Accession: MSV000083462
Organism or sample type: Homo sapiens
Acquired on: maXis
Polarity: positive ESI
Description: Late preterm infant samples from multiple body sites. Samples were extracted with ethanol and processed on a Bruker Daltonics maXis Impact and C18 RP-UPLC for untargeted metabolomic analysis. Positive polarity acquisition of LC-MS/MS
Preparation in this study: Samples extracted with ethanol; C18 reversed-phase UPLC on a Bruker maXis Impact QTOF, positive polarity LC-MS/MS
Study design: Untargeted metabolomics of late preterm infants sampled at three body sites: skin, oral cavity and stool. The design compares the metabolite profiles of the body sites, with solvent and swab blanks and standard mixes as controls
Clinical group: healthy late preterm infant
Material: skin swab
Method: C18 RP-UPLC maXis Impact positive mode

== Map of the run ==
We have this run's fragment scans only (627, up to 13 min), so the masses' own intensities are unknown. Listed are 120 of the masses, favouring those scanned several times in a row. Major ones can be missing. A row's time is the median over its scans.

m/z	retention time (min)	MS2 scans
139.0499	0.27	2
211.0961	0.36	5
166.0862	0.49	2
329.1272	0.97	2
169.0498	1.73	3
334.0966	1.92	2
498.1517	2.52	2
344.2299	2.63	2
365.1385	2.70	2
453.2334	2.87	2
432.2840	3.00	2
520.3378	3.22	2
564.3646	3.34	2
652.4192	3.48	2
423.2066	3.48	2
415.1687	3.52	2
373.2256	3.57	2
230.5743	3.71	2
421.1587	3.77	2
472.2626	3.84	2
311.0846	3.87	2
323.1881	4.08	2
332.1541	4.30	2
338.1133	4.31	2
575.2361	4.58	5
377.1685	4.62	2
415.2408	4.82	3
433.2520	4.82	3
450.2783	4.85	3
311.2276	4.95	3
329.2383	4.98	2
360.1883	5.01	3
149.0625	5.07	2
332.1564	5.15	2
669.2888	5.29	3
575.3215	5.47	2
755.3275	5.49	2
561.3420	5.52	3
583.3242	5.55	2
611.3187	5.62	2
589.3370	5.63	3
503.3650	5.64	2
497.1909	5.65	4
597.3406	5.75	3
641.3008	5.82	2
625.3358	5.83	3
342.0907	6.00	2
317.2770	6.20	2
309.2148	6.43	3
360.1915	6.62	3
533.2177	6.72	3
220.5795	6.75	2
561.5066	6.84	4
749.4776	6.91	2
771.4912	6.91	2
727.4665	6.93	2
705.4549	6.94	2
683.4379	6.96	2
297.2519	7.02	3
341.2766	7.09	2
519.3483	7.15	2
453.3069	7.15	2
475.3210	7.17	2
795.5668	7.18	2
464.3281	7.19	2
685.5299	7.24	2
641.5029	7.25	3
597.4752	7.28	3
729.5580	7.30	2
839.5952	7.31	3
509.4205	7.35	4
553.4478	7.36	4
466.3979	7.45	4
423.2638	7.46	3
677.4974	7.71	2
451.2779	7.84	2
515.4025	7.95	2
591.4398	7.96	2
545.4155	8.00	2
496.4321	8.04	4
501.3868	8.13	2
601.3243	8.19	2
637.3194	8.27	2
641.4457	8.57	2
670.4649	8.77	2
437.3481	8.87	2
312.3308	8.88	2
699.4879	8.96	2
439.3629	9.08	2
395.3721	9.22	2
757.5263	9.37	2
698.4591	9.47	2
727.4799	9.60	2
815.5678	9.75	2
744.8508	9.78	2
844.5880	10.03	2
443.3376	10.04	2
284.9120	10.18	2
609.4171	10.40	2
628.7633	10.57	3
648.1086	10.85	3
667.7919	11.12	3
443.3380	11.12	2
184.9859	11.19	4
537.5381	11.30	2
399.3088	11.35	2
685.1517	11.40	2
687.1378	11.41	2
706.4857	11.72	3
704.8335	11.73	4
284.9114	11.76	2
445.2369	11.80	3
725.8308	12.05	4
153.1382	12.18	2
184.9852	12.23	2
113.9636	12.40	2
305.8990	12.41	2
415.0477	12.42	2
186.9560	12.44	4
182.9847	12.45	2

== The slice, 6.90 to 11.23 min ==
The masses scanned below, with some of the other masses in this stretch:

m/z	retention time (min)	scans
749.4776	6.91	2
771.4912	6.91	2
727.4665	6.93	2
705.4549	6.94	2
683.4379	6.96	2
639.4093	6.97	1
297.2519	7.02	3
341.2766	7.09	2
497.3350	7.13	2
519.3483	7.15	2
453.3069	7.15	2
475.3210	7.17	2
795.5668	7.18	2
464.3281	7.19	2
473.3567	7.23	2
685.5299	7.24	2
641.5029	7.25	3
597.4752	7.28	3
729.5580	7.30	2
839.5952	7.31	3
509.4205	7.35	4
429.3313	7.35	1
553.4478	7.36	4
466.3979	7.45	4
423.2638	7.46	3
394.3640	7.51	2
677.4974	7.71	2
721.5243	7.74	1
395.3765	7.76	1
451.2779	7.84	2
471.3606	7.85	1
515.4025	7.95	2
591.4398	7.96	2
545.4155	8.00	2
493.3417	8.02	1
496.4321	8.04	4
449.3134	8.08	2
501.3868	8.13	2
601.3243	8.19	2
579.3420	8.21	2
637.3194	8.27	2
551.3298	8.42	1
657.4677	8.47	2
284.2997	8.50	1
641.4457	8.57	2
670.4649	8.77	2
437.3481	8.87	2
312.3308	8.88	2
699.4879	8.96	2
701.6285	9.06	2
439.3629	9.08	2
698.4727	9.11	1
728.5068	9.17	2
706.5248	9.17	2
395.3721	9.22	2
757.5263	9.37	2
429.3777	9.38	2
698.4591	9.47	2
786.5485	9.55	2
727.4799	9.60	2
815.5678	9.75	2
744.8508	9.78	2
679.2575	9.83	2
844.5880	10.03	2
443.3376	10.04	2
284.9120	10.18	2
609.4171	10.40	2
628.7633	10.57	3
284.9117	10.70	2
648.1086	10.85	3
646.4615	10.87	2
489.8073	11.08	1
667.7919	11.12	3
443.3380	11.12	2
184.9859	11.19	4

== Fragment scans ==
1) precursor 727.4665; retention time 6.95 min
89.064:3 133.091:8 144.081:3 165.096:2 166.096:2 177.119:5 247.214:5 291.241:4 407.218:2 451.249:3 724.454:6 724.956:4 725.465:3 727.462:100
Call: Tentative composition C37H68NaO12+. Another ion of the same compound would help confirm this.

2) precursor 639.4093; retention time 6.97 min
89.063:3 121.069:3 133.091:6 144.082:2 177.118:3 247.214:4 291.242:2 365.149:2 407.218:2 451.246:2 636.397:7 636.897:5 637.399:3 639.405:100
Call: Tentative composition C33H60NaO10+. A better scan would help confirm this.

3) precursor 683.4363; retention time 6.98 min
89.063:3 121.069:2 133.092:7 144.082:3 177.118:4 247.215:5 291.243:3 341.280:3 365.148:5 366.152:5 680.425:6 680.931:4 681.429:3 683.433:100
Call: Tentative composition C35H64NaO11+. A better scan would help confirm this.

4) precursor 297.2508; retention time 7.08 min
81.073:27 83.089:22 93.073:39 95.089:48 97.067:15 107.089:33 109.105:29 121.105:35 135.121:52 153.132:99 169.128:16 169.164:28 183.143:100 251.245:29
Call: Precursor loses CH2O2 to 251.245. By mass alone: 97.067 C6H9O+.

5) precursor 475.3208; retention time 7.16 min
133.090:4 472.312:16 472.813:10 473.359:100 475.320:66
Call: Tentative composition C27H43N2O5+. This spectrum alone may not be enough to confirm it. Much of the strong signal is not assigned to this ion.

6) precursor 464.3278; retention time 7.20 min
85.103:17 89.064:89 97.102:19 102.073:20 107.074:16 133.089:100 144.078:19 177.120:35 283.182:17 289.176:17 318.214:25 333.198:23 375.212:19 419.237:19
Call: By mass alone: 97.102 C7H13+, 85.103 C6H13+.

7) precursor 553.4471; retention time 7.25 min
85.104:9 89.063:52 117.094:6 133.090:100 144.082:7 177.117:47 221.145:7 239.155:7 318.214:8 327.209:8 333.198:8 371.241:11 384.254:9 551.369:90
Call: Tentative composition C28H61N2O8+. Another ion of the same compound would help confirm this. (p = 0.72).
Peak assignments:
- 371.241 = C15H35N2O8+
- 239.155 = C16H19N2+
- 144.082 = C10H10N+

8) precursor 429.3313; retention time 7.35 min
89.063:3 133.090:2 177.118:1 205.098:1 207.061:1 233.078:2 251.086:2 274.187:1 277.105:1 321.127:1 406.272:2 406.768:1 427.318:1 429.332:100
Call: Tentative composition C23H45N2O5+. Another ion of the same compound would help confirm this.

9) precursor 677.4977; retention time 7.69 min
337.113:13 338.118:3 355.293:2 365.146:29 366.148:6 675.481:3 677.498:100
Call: Tentative composition C40H69O8+. Another ion of the same compound would help confirm this.

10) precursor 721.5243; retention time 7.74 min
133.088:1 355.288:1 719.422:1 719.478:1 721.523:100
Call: Tentative composition C40H74NaO9+. Another ion of the same compound would help confirm this.

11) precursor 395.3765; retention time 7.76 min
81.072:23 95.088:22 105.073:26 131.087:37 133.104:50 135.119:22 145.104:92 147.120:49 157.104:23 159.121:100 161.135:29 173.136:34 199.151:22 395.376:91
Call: By mass alone: 95.088 C7H11+.

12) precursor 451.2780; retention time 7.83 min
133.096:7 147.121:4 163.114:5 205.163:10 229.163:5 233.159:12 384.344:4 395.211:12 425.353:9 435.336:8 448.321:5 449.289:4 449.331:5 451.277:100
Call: Tentative composition C27H40NaO4+. Another ion of the same compound would help confirm this.

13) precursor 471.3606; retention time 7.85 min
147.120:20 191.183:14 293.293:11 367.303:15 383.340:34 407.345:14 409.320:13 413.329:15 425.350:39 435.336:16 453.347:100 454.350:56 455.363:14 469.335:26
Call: Tentative composition C29H47N2O3+. A better scan would help confirm this. (p = 0.84).
Peak assignments:
- 453.347 = C29H45N2O2+ (H2O lost)
- 435.336 = C29H43N2O+ (2 H2O lost)
- 425.350 = C28H45N2O+ (CH2O2 lost)
- 409.320 = C27H41N2O+ (C2H6O2 lost)
- 407.345 = C28H43N2+ (CH2O2 + H2O lost)
- 367.303 = C26H39O+
- 293.293 = C19H37N2+

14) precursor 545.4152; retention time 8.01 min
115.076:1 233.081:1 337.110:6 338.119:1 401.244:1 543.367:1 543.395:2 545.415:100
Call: Tentative composition C32H58NaO5+. Another ion of the same compound would help confirm this.

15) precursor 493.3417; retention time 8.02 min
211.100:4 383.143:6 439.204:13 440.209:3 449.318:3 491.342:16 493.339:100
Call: Tentative composition C29H46N2NaO3+. Another ion of the same compound would help confirm this.

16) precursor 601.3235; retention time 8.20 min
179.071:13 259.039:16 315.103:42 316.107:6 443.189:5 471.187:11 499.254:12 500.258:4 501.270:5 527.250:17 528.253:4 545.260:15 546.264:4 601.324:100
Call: Formula candidates: C30H49O12+ 0.33. Precursor loses C4H8 to 545.260.

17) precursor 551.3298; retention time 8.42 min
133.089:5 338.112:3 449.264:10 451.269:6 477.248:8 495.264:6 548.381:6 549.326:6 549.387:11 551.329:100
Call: C33H44FN2O4+; most likely C33H43FN2O4 as [M+H]+. No structure assigned. A better scan would help confirm this. (p = 0.70).
Peak assignments:
- 551.329 = precursor
- 495.264 = C29H36FN2O4+ (C4H8 lost)
- 477.248 = C30H34FO4+ (C3H10N2 lost)
Ranked candidates for C33H43FN2O4 [M+H]+:
- 0.27 Cc1nc2c(cc(C3CCC(C)(C)CC3)n2C)c(-c2cc(F)c3c(c2C)CCCO3)c1C(OC(C)(C)C)C(=O)O
- 0.73 something else

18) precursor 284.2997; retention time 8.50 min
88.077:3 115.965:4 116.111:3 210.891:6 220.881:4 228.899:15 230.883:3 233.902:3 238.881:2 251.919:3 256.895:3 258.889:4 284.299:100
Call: Reads as inorganic or metal-containing ion. A better scan would help confirm this. (p = 0.78)

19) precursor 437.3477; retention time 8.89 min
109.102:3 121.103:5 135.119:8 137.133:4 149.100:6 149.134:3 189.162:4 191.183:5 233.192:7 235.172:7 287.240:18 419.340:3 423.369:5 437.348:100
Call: Precursor loses H2O to 419.340. By mass alone: 149.134 C11H17+, 137.133 C10H17+, 121.103 C9H13+, 109.102 C8H13+.

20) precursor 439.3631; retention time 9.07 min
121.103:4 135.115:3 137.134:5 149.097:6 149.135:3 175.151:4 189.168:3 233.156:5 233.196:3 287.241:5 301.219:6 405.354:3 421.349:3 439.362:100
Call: C30H47O2+; most likely C30H46O2 as [M+H]+. No structure assigned. A better scan would help confirm this. (p = 0.86).
Peak assignments:
- 439.362 = precursor
- 421.349 = C30H45O+ (H2O lost)
- 301.219 = C20H29O2+
- 287.241 = C20H31O+
- 233.156 = C15H21O2+
- 149.097 = C10H13O+
- 137.134 = C10H17+
- 135.115 = C10H15+
- 121.103 = C9H13+
Ranked candidates for C30H46O2 [M+H]+:
- 0.06 Olean-12-ene-3,11-dione, CC1(C)CCC2(C)CCC3(C)C(=CC(=O)C4C5(C)CCC(=O)C(C)(C)C5CCC43C)C2C1
- 0.05 CC1CCC2(C)CCC3(C)C(=CC(=O)C4C5(C)CCC(=O)C(C)(C)C5CCC43C)C2C1C
- 0.89 something else

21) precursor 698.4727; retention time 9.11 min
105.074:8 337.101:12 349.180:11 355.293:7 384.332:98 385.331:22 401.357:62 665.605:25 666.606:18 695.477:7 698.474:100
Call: Tentative composition C38H69NO8P+. A better scan would help confirm this.

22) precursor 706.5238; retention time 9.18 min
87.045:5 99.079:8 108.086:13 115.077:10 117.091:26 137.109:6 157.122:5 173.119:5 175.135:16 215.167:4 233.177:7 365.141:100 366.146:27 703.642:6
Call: Formula candidates: C48H68NO3+ 0.09. By mass alone: 137.109 C8H13N2+, 115.077 C6H11O2+.

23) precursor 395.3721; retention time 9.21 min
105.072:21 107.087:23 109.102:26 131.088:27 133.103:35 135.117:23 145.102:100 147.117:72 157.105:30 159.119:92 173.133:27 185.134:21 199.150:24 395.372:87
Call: Tentative composition C29H47+. A better scan would help confirm this. (p = 0.83).
Peak assignments:
- 395.372 = precursor
- 199.150 = C15H19+
- 185.134 = C14H17+
- 173.133 = C13H17+
- 159.119 = C12H15+
- 147.117 = C11H15+
- 145.102 = C11H13+
- 135.117 = C10H15+
- 109.102 = C8H13+
- 107.087 = C8H11+
- 105.072 = C8H9+
Ranked candidates:
- 0.13 Ikshusterol, CCC(CCC(C)C1CCC2C3C(O)C=C4CC(O)CCC4(C)C3CCC12C)C(C)C as [M+H-2H2O]+
- 0.03 Stigmast-4-ene-3,6-diol, CCC(CCC(C)C1CCC2C3CC(O)C4=CC(O)CCC4(C)C3CCC12C)C(C)C as [M+H-2H2O]+
- 0.03 CCC(CCC(C)C1CCC2C3C=CC4=CC=CCC4(C)C3CCC12C)C(C)C as [M+H]+
- 0.81 something else

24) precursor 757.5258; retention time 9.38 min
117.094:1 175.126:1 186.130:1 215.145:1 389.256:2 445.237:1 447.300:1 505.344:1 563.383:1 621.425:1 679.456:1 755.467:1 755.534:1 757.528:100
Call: Tentative composition C42H75N2NaO6P+. Another ion of the same compound would help confirm this. (p = 0.87).
Peak assignments:
- 757.528 = precursor
- 215.145 = C15H19O+
- 186.130 = C13H16N+

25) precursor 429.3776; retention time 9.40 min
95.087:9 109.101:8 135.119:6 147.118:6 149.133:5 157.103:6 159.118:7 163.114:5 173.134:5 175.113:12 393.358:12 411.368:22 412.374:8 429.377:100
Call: Ion formula C29H49O2+; adduct and structure open. (p = 0.99).
Peak assignments:
- 429.377 = precursor
- 175.113 = C12H15O+
- 173.134 = C13H17+
- 159.118 = C12H15+
- 157.103 = C12H13+
- 149.133 = C11H17+
- 147.118 = C11H15+
- 135.119 = C10H15+
- 109.101 = C8H13+
- 95.087 = C7H11+

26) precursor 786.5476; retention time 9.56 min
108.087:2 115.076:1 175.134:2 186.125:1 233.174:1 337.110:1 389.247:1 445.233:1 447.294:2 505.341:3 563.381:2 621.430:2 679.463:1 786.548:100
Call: Tentatively the lipid PC O-36:6 (C44H78NO7P, [M+Na]+). Another ion of the same compound would help confirm this. (p = 0.67).
Peak assignments:
- 786.548 = precursor
- 233.174 = C12H25O4+
- 186.125 = C11H17NNa+
- 175.134 = C9H19O3+
- 115.076 = C6H11O2+

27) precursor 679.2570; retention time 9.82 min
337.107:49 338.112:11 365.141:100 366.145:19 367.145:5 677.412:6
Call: Formula candidates: C33H43O15+ 0.32; C31H44NaO15+ 0.19.

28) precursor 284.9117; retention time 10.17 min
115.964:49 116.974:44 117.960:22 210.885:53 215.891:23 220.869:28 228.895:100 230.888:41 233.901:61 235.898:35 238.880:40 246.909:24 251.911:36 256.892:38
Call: Reads as inorganic or metal-containing ion. (p = 0.80)

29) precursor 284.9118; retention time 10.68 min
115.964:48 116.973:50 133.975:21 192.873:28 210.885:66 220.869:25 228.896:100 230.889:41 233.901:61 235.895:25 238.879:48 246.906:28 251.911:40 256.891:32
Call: Reads as inorganic or metal-containing ion. (p = 0.80)

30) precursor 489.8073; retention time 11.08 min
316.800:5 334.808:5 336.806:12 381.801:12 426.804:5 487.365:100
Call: Reads as inorganic or metal-containing ion. (p = 0.80)

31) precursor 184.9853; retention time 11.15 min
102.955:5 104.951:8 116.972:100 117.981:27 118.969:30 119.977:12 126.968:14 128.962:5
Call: Reads as inorganic or metal-containing ion. (p = 0.80)

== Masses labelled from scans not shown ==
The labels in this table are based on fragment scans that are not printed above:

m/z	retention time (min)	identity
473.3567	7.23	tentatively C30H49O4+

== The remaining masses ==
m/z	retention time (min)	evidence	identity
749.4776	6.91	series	likely an ethoxylated polymer, one of a series 44.026 Da apart in neutral mass
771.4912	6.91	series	likely an ethoxylated polymer, one of a series 44.026 Da apart in neutral mass
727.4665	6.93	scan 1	tentatively C37H68NaO12+, in a PEG-type series, so probably a contaminant
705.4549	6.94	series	likely an ethoxylated polymer, one of a series 44.026 Da apart in neutral mass
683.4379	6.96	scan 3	tentatively C35H64NaO11+, in a PEG-type series, so probably a contaminant
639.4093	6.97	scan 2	tentatively C33H60NaO10+, in a PEG-type series, so probably a contaminant
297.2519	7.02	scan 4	unlabelled
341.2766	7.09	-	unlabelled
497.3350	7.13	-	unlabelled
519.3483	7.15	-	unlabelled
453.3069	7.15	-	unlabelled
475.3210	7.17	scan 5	tentatively C27H43N2O5+ (the spectrum may be mixed)
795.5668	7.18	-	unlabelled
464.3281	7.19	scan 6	unlabelled
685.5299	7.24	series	likely an ethoxylated polymer, one of a series 44.026 Da apart in neutral mass
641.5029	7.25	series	likely an ethoxylated polymer, one of a series 44.026 Da apart in neutral mass
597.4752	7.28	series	likely an ethoxylated polymer, one of a series 44.026 Da apart in neutral mass
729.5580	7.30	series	likely an ethoxylated polymer, one of a series 44.026 Da apart in neutral mass
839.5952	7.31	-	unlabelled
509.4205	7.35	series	likely an ethoxylated polymer, one of a series 44.026 Da apart in neutral mass
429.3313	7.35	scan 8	tentatively C23H45N2O5+
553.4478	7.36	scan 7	tentatively C28H61N2O8+
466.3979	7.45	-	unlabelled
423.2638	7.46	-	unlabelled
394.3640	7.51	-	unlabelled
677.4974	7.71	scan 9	tentatively C40H69O8+
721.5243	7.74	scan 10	tentatively C40H74NaO9+
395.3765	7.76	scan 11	unlabelled
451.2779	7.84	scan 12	tentatively C27H40NaO4+
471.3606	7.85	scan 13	tentatively C29H47N2O3+
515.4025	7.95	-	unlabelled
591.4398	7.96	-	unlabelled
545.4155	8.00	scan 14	tentatively C32H58NaO5+
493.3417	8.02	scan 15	tentatively C29H46N2NaO3+
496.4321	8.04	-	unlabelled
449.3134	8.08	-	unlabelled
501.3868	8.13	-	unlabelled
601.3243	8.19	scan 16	unlabelled
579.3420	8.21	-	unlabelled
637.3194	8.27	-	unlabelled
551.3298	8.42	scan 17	probably C33H43FN2O4 [M+H]+
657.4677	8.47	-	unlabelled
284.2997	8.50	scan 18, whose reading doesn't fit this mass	unlabelled
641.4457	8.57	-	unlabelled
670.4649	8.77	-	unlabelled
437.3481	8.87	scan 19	unlabelled
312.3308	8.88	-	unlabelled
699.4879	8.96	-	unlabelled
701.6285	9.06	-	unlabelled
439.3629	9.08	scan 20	probably C30H46O2 [M+H]+
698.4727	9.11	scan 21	tentatively C38H69NO8P+
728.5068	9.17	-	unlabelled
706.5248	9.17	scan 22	unlabelled
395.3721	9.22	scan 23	tentatively C29H47+
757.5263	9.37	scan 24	tentatively C42H75N2NaO6P+
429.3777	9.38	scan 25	C29H49O2+
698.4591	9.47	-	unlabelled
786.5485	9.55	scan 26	tentatively PC O-36:6, C44H78NO7P [M+Na]+
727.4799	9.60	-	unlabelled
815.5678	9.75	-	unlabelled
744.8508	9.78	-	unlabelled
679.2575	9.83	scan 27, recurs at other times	unlabelled (perhaps background, or a peak's tail)
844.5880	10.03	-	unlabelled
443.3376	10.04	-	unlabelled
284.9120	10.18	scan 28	probably an inorganic or metal-containing ion
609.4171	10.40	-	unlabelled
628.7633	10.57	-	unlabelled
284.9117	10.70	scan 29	probably an inorganic or metal-containing ion
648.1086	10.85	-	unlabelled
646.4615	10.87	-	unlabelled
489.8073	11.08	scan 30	probably an inorganic or metal-containing ion
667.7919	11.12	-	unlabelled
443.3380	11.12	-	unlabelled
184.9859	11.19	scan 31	probably an inorganic or metal-containing ion